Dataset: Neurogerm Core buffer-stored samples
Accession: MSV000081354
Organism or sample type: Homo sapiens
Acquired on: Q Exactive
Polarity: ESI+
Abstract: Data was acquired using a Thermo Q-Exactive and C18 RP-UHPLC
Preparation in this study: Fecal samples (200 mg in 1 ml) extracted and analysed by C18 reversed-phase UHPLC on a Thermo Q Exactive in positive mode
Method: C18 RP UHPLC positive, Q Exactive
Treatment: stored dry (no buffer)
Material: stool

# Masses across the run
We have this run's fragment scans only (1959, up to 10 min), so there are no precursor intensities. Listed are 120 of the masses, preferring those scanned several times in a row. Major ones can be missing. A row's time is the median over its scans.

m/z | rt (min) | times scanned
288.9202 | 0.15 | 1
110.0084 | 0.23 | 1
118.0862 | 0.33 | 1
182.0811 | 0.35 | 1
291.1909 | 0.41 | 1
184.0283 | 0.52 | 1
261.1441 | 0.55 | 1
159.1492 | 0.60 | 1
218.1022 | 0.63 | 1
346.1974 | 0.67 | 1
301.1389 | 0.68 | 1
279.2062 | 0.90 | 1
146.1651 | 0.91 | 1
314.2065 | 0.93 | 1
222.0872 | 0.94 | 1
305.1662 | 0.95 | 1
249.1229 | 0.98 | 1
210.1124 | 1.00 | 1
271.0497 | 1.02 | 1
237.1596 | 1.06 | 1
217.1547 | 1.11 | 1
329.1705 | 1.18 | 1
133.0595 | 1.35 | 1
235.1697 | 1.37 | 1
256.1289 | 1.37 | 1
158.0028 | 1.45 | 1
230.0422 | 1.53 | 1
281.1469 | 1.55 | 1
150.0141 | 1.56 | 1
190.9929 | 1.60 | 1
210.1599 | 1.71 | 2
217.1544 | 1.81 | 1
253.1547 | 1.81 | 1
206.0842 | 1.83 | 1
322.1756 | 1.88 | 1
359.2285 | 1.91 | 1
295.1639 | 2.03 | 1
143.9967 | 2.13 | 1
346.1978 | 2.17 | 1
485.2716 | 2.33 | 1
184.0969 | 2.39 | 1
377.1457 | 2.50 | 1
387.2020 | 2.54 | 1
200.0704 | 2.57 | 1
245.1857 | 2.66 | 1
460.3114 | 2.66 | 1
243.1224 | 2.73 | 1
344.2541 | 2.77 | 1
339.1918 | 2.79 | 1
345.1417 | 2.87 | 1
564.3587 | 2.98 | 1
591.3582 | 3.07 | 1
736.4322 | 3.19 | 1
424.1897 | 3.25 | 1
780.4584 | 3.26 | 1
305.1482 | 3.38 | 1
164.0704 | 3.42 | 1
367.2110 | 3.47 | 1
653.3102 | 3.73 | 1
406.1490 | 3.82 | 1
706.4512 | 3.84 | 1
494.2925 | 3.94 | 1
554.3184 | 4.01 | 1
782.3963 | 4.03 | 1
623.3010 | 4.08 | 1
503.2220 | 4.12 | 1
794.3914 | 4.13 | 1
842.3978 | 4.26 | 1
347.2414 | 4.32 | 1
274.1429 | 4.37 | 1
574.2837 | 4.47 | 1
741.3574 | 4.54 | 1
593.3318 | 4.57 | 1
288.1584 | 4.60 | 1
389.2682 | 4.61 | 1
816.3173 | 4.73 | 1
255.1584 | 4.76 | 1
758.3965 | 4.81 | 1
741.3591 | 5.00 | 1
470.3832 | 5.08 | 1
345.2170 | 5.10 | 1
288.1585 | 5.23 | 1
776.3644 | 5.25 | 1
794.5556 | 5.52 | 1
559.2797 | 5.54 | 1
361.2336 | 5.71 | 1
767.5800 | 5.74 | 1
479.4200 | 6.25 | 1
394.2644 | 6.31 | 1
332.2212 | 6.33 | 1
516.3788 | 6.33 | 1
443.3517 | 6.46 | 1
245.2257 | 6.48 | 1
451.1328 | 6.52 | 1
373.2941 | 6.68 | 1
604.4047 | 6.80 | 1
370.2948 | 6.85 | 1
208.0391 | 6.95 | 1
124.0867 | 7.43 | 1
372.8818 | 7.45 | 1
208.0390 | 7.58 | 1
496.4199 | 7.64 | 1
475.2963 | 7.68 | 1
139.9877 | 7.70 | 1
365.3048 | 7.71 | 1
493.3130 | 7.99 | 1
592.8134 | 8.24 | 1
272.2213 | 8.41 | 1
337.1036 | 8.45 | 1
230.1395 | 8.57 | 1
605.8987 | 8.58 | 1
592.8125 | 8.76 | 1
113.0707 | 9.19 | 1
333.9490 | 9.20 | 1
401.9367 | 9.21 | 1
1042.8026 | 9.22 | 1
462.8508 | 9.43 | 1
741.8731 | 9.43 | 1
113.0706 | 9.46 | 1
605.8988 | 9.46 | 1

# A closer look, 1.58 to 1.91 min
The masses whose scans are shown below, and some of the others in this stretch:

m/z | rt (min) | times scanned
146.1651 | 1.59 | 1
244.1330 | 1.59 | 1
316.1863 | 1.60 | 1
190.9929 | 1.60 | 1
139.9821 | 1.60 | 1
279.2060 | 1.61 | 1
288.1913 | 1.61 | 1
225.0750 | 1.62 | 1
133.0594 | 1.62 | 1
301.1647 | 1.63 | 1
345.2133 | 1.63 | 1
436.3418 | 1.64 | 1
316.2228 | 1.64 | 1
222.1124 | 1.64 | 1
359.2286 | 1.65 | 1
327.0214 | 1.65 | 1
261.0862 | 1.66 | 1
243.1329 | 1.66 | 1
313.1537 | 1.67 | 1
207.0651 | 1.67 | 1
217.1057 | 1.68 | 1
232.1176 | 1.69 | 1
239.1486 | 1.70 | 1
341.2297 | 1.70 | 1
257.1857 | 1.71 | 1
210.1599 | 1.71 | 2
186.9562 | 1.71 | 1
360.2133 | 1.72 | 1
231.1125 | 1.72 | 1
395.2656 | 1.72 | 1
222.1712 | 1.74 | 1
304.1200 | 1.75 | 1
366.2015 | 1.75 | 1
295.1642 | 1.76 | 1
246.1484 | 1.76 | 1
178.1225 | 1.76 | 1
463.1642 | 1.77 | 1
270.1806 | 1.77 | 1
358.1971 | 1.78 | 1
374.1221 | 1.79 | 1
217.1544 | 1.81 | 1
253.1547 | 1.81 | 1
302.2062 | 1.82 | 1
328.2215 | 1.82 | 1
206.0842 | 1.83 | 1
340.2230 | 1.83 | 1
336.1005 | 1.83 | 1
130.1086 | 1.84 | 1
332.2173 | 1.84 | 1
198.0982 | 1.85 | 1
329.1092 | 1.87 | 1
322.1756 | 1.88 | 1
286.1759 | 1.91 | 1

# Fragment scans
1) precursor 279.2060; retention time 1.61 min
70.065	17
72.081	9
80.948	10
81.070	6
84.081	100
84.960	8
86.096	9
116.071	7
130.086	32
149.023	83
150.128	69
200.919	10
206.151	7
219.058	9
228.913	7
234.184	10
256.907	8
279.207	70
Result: Ion formula C16H27N2O2+; adduct and structure open. Estimated probability 0.99. Class: Carboxylic acids and derivatives.
Assigned peaks: 70.065 C4H8N+ | 72.081 C4H10N+ | 81.070 C6H9+ | 84.081 C5H10N+ | 86.096 C5H12N+ | 116.071 C5H10NO2+ | 130.086 C6H12NO2+ | 150.128 C10H16N+ | 234.184 C15H24NO+ (loss of CH3NO) | 279.207 C16H27N2O2+ (precursor)

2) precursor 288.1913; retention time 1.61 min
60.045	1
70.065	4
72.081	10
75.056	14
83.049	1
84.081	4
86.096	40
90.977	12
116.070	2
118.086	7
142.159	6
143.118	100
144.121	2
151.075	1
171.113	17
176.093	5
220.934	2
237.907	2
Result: C13H26N3O4+; most likely C13H25N3O4 as [M+H]+. No structure assigned. Estimated probability 0.96.
Assigned peaks: 70.065 C4H8N+ | 72.081 C4H10N+ | 75.056 C2H7N2O+ | 84.081 C5H10N+ | 86.096 C5H12N+ | 118.086 C5H12NO2+ | 142.159 C9H20N+ | 143.118 C7H15N2O+ | 171.113 C8H15N2O2+
Ranked candidates for C13H25N3O4 [M+H]+: Gly-Ile-Val, CCC(C)C(NC(=O)CN)C(=O)NC(C(=O)O)C(C)C, p=23% | Gly-Leu-Val, CC(C)CC(NC(=O)CN)C(=O)NC(C(=O)O)C(C)C, p=7% | not listed, p=70%

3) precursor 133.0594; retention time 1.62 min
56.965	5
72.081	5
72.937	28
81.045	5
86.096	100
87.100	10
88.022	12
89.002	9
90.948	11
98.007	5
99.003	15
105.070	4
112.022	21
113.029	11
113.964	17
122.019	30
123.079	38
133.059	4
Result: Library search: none. Formula: undetermined. Fragments with one fitting formula: 81.045 C4H5N2+.

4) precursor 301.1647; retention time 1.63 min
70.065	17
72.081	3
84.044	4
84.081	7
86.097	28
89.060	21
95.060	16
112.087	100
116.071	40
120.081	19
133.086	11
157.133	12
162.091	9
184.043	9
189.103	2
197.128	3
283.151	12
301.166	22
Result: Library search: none. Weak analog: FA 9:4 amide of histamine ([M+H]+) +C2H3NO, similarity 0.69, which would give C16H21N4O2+. Formula: undetermined. Fragments with one fitting formula: 133.086 C6H13O3+, 120.081 C8H10N+, 116.071 C5H10NO2+, 112.087 C5H10N3+, 95.060 C5H7N2+, 89.060 C4H9O2+, 86.097 C5H12N+, 84.081 C5H10N+, 70.065 C4H8N+. Possible markers: 120.081 (phenylalanine immonium), 89.060 (polyethylene glycol unit), 86.097 (leucine or isoleucine immonium).

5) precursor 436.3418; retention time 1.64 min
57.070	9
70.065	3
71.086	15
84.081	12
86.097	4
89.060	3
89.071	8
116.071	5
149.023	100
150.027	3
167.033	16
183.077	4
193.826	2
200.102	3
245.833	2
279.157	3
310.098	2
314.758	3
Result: C26H46NO4+; most likely C26H42O4 as [M+NH4]+. No structure assigned. Estimated probability 0.96.
Assigned peaks: 57.070 C4H9+ | 71.086 C5H11+ | 149.023 C8H5O3+ | 167.033 C8H7O4+

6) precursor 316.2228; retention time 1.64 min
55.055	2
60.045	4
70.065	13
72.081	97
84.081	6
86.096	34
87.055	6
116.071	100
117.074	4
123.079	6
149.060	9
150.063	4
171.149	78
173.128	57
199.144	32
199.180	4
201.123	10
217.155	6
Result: [M+H]+ of C15H29N3O4; a weak lead is CC(C)C(N)C(=O)NC(C(=O)NC(C(=O)O)C(C)C)C(C)C or something close to it. Estimated probability 0.69.
Assigned peaks: 60.045 C2H6NO+ | 70.065 C4H8N+ | 72.081 C4H10N+ | 84.081 C5H10N+ | 86.096 C5H12N+ | 87.055 C3H7N2O+ | 116.071 C5H10NO2+ | 149.060 C9H9O2+ | 171.149 C9H19N2O+ | 173.128 C8H17N2O2+ | 199.144 C10H19N2O2+ | 199.180 C11H23N2O+ | 201.123 C9H17N2O3+ | 217.155 C10H21N2O3+ (loss of C5H9NO)

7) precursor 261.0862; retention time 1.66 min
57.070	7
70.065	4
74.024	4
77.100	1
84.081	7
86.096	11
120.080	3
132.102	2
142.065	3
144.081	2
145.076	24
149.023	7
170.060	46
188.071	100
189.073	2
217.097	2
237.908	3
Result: [M+H]+ of C13H12N2O4, probably O=C(O)C1Cc2c([nH]c3ccccc23)C(C(=O)O)N1. Estimated probability 0.72.
Assigned peaks: 145.076 C9H9N2+ | 149.023 C8H5O3+ | 170.060 C11H8NO+ (loss of C2H5NO3) | 188.071 C11H10NO2+ (loss of C2H3NO2)
Ranked candidates for C13H12N2O4 [M+H]+: O=C(O)C1Cc2c([nH]c3ccccc23)C(C(=O)O)N1, p=72% | not listed, p=28%

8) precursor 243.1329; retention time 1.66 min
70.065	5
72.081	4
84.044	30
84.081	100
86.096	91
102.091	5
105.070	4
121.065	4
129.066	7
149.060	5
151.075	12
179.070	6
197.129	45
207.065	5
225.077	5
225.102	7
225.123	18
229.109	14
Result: C11H19N2O4+; most likely C11H18N2O4 as [M+H]+. No structure assigned. Estimated probability 0.92.
Assigned peaks: 70.065 C4H8N+ | 72.081 C4H10N+ | 84.044 C4H6NO+ | 84.081 C5H10N+ | 86.096 C5H12N+ | 102.091 C5H12NO+ | 105.070 C8H9+ | 121.065 C8H9O+ | 129.066 C5H9N2O2+ | 149.060 C9H9O2+ | 151.075 C9H11O2+ (loss of C2H8N2O2) | 179.070 C10H11O3+ | 197.129 C10H17N2O2+ (loss of CH2O2) | 225.123 C11H17N2O3+ (loss of H2O)
Ranked candidates for C11H18N2O4 [M+H]+: CC(C)CC1NC(=O)C(CCC(=O)O)NC1=O, p=18% | not listed, p=82%

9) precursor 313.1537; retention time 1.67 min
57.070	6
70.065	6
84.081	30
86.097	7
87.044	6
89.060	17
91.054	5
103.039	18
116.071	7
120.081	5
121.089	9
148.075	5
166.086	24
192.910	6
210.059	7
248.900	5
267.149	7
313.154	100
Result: C18H21N2O3+; most likely C18H20N2O3 as [M+H]+. No structure assigned. A better scan would help confirm this. Estimated probability 0.71.
Assigned peaks: 57.070 C4H9+ | 70.065 C4H8N+ | 84.081 C5H10N+ | 86.097 C5H12N+ | 87.044 C4H7O2+ | 91.054 C7H7+ | 103.039 C4H7O3+ | 116.071 C5H10NO2+ | 120.081 C8H10N+ | 121.089 C8H11N+• | 148.075 C9H10NO+ | 166.086 C9H12NO2+ | 267.149 C17H19N2O+ (loss of CH2O2) | 313.154 C18H21N2O3+ (precursor)
Ranked candidates for C18H20N2O3 [M+H]+: Phe-Phe, NC(Cc1ccccc1)C(=O)NC(Cc1ccccc1)C(=O)O, p=19% | not listed, p=81%

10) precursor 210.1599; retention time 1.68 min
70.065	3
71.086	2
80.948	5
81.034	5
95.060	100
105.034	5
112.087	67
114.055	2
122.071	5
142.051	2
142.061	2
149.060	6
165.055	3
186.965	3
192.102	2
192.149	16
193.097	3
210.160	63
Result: C11H20N3O+; most likely C11H19N3O as [M+H]+. No structure assigned. Estimated probability 0.97.
Assigned peaks: 81.034 C5H5O+ | 95.060 C5H7N2+ | 105.034 C7H5O+ | 112.087 C5H10N3+ (loss of C6H10O) | 122.071 C6H8N3+ (loss of C5H12O) | 192.149 C11H18N3+ (loss of H2O) | 210.160 C11H20N3O+ (precursor)

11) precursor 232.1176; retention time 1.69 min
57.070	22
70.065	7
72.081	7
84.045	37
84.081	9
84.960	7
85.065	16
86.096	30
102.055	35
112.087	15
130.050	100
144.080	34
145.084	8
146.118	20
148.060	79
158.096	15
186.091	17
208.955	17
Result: C10H18NO5+; most likely C10H17NO5 as [M+H]+. No structure assigned. Estimated probability 0.92.
Assigned peaks: 57.070 C4H9+ | 70.065 C4H8N+ | 72.081 C4H10N+ | 84.045 C4H6NO+ | 84.081 C5H10N+ | 85.065 C5H9O+ | 86.096 C5H12N+ | 102.055 C4H8NO2+ | 130.050 C5H8NO3+ | 146.118 C7H16NO2+ (loss of C3H2O3) | 148.060 C5H10NO4+ (loss of C5H8O)
Ranked candidates for C10H17NO5 [M+H]+: CC(C)CC(=O)NC(CCC(=O)O)C(=O)O, p=32% | Glu-C5:0, CCCCC(=O)NC(CCC(=O)O)C(=O)O (in silico), p=3% | not listed, p=65%

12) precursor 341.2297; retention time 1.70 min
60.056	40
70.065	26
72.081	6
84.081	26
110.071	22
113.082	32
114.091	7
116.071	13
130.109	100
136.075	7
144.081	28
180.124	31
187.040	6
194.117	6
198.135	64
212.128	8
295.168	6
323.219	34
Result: Best ion formula, uncertain: C15H29N6O3+. Estimated probability 0.51.
Assigned peaks: 70.065 C4H8N+ | 72.081 C4H10N+ | 84.081 C5H10N+ | 110.071 C5H8N3+ | 113.082 C4H9N4+ | 114.091 C6H12NO+ | 116.071 C5H10NO2+ | 136.075 C8H10NO+ | 144.081 C10H10N+ | 180.124 C8H14N5+ | 194.117 C11H16NO2+ | 198.135 C8H16N5O+ | 212.128 C11H18NO3+ | 323.219 C15H27N6O2+ (loss of H2O)

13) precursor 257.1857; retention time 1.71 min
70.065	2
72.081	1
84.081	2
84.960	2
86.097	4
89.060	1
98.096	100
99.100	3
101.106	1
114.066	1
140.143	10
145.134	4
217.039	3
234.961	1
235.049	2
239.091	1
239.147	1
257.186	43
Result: C13H25N2O3+; most likely C13H24N2O3 as [M+H]+. No structure assigned. Estimated probability 0.96.
Assigned peaks: 86.097 C5H12N+ | 98.096 C6H12N+ | 140.143 C9H18N+ | 257.186 C13H25N2O3+ (precursor)

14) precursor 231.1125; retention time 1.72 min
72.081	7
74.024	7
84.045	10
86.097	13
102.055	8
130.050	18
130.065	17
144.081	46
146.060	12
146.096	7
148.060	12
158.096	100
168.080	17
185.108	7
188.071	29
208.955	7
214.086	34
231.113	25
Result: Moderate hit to Tetrahydroharman-3-carboxylic acid, CC1NC(C(=O)O)Cc2c1[nH]c1ccccc21; C13H14N2O2 as [M+H]+. The formula is firmer than the structure.
Assigned peaks: 74.024 C2H4NO2+ | 102.055 C4H8NO2+ | 130.065 C9H8N+ | 144.081 C10H10N+ (loss of C3H5NO2) | 146.060 C9H8NO+ (loss of C4H7NO) | 158.096 C11H12N+ (loss of C2H3NO2) | 168.080 C12H10N+ (loss of CH5NO2) | 185.108 C12H13N2+ (loss of CH2O2) | 188.071 C11H10NO2+ (loss of C2H5N) | 214.086 C13H12NO2+ (loss of NH3) | 231.113 C13H15N2O2+ (precursor)

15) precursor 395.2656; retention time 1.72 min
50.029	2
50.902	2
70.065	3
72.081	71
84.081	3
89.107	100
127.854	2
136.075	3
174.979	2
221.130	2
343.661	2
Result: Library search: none. Formula candidates: C20H35N4O4+, score 0.13. Fragments with one fitting formula: 89.107 C4H13N2+, 72.081 C4H10N+.

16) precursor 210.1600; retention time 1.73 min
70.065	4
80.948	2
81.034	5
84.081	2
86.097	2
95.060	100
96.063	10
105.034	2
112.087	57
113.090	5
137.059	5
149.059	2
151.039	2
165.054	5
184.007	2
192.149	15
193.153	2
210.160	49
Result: C11H20N3O+; most likely C11H19N3O as [M+H]+. No structure assigned. Estimated probability 0.97.
Assigned peaks: 70.065 C4H8N+ | 81.034 C5H5O+ | 95.060 C5H7N2+ | 112.087 C5H10N3+ (loss of C6H10O) | 192.149 C11H18N3+ (loss of H2O) | 210.160 C11H20N3O+ (precursor)

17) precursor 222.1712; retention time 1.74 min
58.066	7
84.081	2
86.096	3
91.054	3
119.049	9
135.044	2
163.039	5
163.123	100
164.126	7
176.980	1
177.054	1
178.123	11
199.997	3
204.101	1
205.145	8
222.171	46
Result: C11H20N5+; most likely C11H19N5 as [M+H]+. No structure assigned. Estimated probability 0.75.
Assigned peaks: 58.066 C3H8N+ | 163.123 C10H15N2+ (loss of CH5N3) | 205.145 C11H17N4+ (loss of NH3) | 222.171 C11H20N5+ (precursor)

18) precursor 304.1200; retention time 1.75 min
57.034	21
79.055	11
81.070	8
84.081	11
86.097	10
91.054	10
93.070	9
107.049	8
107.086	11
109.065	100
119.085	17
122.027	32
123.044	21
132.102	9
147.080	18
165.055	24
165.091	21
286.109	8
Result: C13H22NO5S+; most likely C13H21NO5S as [M+H]+. No structure assigned. Estimated probability 0.95.
Assigned peaks: 57.034 C3H5O+ | 79.055 C6H7+ | 81.070 C6H9+ | 84.081 C5H10N+ | 86.097 C5H12N+ | 91.054 C7H7+ | 93.070 C7H9+ | 107.049 C7H7O+ | 107.086 C8H11+ | 109.065 C7H9O+ | 119.085 C9H11+ | 122.027 C3H8NO2S+ | 123.044 C7H7O2+ | 132.102 C6H14NO2+ | 147.080 C10H11O+ | 165.055 C9H9O3+ | 165.091 C10H13O2+

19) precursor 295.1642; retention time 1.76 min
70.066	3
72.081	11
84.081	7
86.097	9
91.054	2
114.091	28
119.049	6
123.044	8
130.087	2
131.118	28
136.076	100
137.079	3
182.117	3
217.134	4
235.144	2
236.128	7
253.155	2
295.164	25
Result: C15H23N2O4+; most likely C15H22N2O4 as [M+H]+. No structure assigned. Estimated probability 0.98.
Assigned peaks: 72.081 C4H10N+ | 84.081 C5H10N+ | 86.097 C5H12N+ | 114.091 C6H12NO+ | 119.049 C8H7O+ | 123.044 C7H7O2+ | 131.118 C6H15N2O+ | 136.076 C8H10NO+ | 217.134 C13H17N2O+ (loss of C2H6O3) | 236.128 C13H18NO3+ (loss of C2H5NO) | 295.164 C15H23N2O4+ (precursor)
Ranked candidates for C15H22N2O4 [M+H]+: 2-(6-aminohexanoylamino)-3-(4-hydroxyphenyl)propanoic acid, NCCCCCC(=O)NC(Cc1ccc(O)cc1)C(=O)O, p=44% | H-Tyr-Ile-OH, CCC(C)C(NC(=O)C(N)Cc1ccc(O)cc1)C(=O)O, p=3% | CC(=O)NCCCCNC(Cc1ccc(O)cc1)C(=O)O (in silico), p=3% | not listed, p=50%

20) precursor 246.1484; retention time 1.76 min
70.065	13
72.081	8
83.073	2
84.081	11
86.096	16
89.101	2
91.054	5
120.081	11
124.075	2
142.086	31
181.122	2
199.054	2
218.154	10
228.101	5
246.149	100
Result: Ion formula C15H20NO2+; adduct and structure open. Estimated probability 0.94.
Assigned peaks: 70.065 C4H8N+ | 72.081 C4H10N+ | 84.081 C5H10N+ | 86.096 C5H12N+ | 91.054 C7H7+ | 120.081 C8H10N+ | 124.075 C7H10NO+ | 142.086 C7H12NO2+ | 181.122 C11H17O2+ (loss of C4H3N) | 218.154 C14H20NO+ (loss of CO) | 246.149 C15H20NO2+ (precursor)

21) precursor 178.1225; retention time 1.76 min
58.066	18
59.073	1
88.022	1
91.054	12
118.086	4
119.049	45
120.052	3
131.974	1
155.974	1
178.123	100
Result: Ion formula C11H16NO+; adduct and structure open. Estimated probability 1.00.
Assigned peaks: 58.066 C3H8N+ | 91.054 C7H7+ (loss of C4H9NO) | 119.049 C8H7O+ (loss of C3H9N) | 178.123 C11H16NO+ (precursor)
Ranked candidates for C11H16NO [M]+: (3-formylphenyl)methyl-trimethylazanium, C[N+](C)(C)Cc1cccc(C=O)c1, p=34% | (2-formylphenyl)methyl-trimethylazanium, C[N+](C)(C)Cc1ccccc1C=O, p=27% | trimethyl(phenacyl)azanium, C[N+](C)(C)CC(=O)c1ccccc1, p=16% | (4-formylphenyl)methyl-trimethylazanium, C[N+](C)(C)Cc1ccc(C=O)cc1, p=4% | not listed, p=19%

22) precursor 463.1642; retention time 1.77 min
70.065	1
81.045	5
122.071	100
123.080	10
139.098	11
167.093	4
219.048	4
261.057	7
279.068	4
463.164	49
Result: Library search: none. Formula candidates: C21H27N4O6S+, score 0.47. Fragments with one fitting formula: 139.098 C6H11N4+, 122.071 C6H8N3+, 81.045 C4H5N2+.

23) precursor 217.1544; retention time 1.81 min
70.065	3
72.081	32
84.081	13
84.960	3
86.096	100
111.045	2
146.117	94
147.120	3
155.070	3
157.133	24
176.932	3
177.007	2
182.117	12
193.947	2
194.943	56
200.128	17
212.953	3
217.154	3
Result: C10H21N2O3+; most likely C10H20N2O3 as [M+H]+. No structure assigned. Estimated probability 0.92.
Assigned peaks: 72.081 C4H10N+ | 84.081 C5H10N+ | 86.096 C5H12N+ | 146.117 C7H16NO2+ (loss of C3H5NO) | 157.133 C8H17N2O+ (loss of C2H4O2) | 182.117 C10H16NO2+ (loss of H2O + NH3) | 200.128 C10H18NO3+ (loss of NH3) | 217.154 C10H21N2O3+ (precursor)

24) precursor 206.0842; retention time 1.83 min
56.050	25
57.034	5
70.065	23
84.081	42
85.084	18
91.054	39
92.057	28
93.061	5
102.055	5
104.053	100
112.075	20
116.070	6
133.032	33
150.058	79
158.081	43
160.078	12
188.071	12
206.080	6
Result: C8H16NO3S+; most likely C8H15NO3S as [M+H]+. No structure assigned. Estimated probability 0.96.
Assigned peaks: 56.050 C3H6N+ | 57.034 C3H5O+ | 70.065 C4H8N+ | 84.081 C5H10N+ | 91.054 C7H7+ | 102.055 C4H8NO2+ | 104.053 C4H10NS+ | 112.075 C6H10NO+ (loss of C2H6O2S) | 116.070 C5H10NO2+ (loss of C3H6OS) | 133.032 C5H9O2S+ (loss of C3H7NO) | 150.058 C5H12NO2S+ (loss of C3H4O) | 158.081 C7H12NO3+ (loss of CH4S) | 160.078 C7H14NOS+ (loss of CH2O2)
Ranked candidates for C8H15NO3S [M+H]+: N-propanoyl-methionine, CCC(=O)NC(CCSC)C(=O)O, p=17% | not listed, p=83%

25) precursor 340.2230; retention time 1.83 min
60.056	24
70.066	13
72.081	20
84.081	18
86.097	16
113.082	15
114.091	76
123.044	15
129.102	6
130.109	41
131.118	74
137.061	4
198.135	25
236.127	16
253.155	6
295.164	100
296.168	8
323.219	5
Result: C17H30N3O4+; most likely C17H26N2O4 as [M+NH4]+. No structure assigned. Estimated probability 0.91.
Assigned peaks: 70.066 C4H8N+ | 72.081 C4H10N+ | 84.081 C5H10N+ | 86.097 C5H12N+ | 114.091 C6H12NO+ | 123.044 C7H7O2+ | 129.102 C6H13N2O+ | 131.118 C6H15N2O+ | 137.061 C8H9O2+ | 236.127 C13H18NO3+ | 253.155 C13H21N2O3+ (loss of C4H9NO) | 295.164 C15H23N2O4+ (loss of C2H7N)

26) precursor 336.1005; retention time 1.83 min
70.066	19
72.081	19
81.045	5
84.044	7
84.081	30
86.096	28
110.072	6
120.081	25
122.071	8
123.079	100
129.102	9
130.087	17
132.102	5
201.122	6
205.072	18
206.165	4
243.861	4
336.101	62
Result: Ion C15H18N3O4S+; neutral C15H17N3O4S, RDBE 9; structure open.
Assigned peaks: 70.066 C4H8N+ | 72.081 C4H10N+ | 81.045 C4H5N2+ | 84.044 C4H6NO+ | 84.081 C5H10N+ | 86.096 C5H12N+ | 110.072 C5H8N3+ | 120.081 C8H10N+ | 122.071 C6H8N3+ | 123.079 C6H9N3+• | 129.102 C6H13N2O+ | 130.087 C6H12NO2+ | 336.101 C15H18N3O4S+ (precursor)

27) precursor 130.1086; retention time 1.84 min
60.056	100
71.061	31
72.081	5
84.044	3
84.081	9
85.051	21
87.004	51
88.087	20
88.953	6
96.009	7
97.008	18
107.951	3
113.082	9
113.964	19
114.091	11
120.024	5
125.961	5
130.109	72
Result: C4H12N5+; most likely C4H11N5 as [M+H]+. No structure assigned. Estimated probability 0.96.
Assigned peaks: 71.061 C3H7N2+ (loss of CH5N3) | 88.087 C3H10N3+ (loss of CH2N2) | 113.082 C4H9N4+ (loss of NH3) | 130.109 C4H12N5+ (precursor)

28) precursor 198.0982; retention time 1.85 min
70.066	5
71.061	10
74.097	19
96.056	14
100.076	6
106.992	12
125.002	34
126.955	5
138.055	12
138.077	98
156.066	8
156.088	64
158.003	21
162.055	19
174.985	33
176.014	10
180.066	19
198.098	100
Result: Best ion formula, uncertain: C7H12N5O2+. Estimated probability 0.74.
Assigned peaks: 70.066 C4H8N+ | 71.061 C3H7N2+ | 74.097 C4H12N+ | 96.056 C4H6N3+ | 100.076 C5H10NO+ (loss of C2H2N4O) | 138.077 C5H8N5+ (loss of C2H4O2) | 156.088 C5H10N5O+ (loss of C2H2O) | 198.098 C7H12N5O2+ (precursor)
Ranked candidates for C7H11N5O2 [M+H]+: 2-(4,6-diamino-1,3,5-triazin-2-yl)ethyl acetate, CC(=O)OCCc1nc(N)nc(N)n1, p=13% | not listed, p=87%

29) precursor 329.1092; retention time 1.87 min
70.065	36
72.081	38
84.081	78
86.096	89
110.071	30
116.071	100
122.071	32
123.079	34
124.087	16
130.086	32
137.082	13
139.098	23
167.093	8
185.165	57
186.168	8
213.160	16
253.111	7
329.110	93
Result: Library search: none. Formula candidates: C12H17N4O7+, score 0.21. Fragments with one fitting formula: 167.093 C7H11N4O+, 139.098 C6H11N4+, 130.086 C6H12NO2+, 122.071 C6H8N3+, 116.071 C5H10NO2+, 110.071 C5H8N3+, 86.096 C5H12N+, 84.081 C5H10N+, 72.081 C4H10N+, 70.065 C4H8N+. Possible markers: 110.071 (histidine immonium), 86.096 (leucine or isoleucine immonium), 84.081 (lysine or pipecolate immonium).

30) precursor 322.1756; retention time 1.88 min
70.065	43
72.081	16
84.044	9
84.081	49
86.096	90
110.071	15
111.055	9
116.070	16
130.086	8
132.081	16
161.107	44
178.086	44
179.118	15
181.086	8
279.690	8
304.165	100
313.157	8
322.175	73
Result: Best ion formula, uncertain: C16H24N3O4+. Estimated probability 0.80.
Assigned peaks: 70.065 C4H8N+ | 72.081 C4H10N+ | 84.044 C4H6NO+ | 84.081 C5H10N+ | 86.096 C5H12N+ | 110.071 C5H8N3+ | 111.055 C5H7N2O+ | 116.070 C5H10NO2+ | 130.086 C6H12NO2+ | 132.081 C9H10N+ | 161.107 C10H13N2+ | 178.086 C10H12NO2+ | 179.118 C10H15N2O+ | 181.086 C10H13O3+ | 304.165 C16H22N3O3+ (loss of H2O) | 322.175 C16H24N3O4+ (precursor)

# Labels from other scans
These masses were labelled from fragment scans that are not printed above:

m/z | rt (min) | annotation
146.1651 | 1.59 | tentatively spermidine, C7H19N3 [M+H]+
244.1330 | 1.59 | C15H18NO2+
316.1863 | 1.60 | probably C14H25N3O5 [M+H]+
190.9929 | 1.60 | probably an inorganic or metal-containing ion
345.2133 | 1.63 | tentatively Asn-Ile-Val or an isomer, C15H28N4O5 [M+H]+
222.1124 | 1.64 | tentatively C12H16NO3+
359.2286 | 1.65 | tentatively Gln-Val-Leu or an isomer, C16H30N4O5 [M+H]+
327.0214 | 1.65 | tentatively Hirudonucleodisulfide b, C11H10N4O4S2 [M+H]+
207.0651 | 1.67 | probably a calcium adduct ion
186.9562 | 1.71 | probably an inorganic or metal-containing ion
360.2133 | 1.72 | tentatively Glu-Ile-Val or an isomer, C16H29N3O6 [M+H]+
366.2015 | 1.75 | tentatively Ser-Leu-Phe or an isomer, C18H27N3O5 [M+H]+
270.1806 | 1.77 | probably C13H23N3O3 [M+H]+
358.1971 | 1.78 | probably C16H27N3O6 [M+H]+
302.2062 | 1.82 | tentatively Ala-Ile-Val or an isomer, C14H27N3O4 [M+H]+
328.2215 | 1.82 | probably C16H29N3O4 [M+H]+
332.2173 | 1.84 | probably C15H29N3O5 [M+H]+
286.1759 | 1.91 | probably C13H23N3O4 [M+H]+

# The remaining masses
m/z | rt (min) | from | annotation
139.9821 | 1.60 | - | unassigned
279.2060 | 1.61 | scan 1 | C16H27N2O2+
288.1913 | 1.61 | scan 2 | probably C13H25N3O4 [M+H]+
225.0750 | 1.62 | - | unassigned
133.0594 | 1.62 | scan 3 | unassigned
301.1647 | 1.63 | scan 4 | unassigned
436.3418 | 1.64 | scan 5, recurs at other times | probably C26H42O4 [M+NH4]+ (perhaps background, or a peak's tail)
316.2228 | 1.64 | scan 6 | tentatively CC(C)C(N)C(=O)NC(C(=O)NC(C(=O)O)C(C)C)C(C)C or an isomer, C15H29N3O4 [M+H]+
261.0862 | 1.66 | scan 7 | likely O=C(O)C1Cc2c([nH]c3ccccc23)C(C(=O)O)N1, C13H12N2O4 [M+H]+
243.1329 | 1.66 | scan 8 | probably C11H18N2O4 [M+H]+
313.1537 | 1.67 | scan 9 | probably C18H20N2O3 [M+H]+
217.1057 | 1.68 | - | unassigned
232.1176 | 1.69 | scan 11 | probably C10H17NO5 [M+H]+
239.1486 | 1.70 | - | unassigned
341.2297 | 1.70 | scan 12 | tentatively C15H29N6O3+
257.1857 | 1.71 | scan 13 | probably C13H24N2O3 [M+H]+
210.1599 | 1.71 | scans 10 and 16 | probably C11H19N3O [M+H]+
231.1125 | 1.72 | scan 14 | tentatively Tetrahydroharman-3-carboxylic acid or an isomer, C13H14N2O2 [M+H]+
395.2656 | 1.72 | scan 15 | unassigned
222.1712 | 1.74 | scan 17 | probably C11H19N5 [M+H]+
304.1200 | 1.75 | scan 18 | probably C13H21NO5S [M+H]+
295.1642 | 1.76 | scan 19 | probably C15H22N2O4 [M+H]+
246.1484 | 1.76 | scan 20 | C15H20NO2+
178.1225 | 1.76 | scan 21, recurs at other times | C11H16NO+ (perhaps background, or a peak's tail)
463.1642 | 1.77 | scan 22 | unassigned
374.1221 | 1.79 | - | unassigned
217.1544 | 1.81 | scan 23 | probably C10H20N2O3 [M+H]+
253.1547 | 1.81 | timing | probably [M+H-NH3]+ of the molecule that gives 270.1806 (C13H23N3O3)
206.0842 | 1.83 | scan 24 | probably C8H15NO3S [M+H]+
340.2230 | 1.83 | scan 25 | probably C17H26N2O4 [M+NH4]+
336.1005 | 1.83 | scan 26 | C15H18N3O4S+
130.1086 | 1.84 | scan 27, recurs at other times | probably C4H11N5 [M+H]+ (perhaps background, or a peak's tail)
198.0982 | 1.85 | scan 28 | tentatively C7H12N5O2+
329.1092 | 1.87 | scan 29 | unassigned
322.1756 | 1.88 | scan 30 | tentatively C16H24N3O4+

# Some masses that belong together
- At 1.77 min, 2 masses probably come from one molecule, C13H23N3O3: 270.1806 [M+H]+ and 253.1547 [M+H-NH3]+.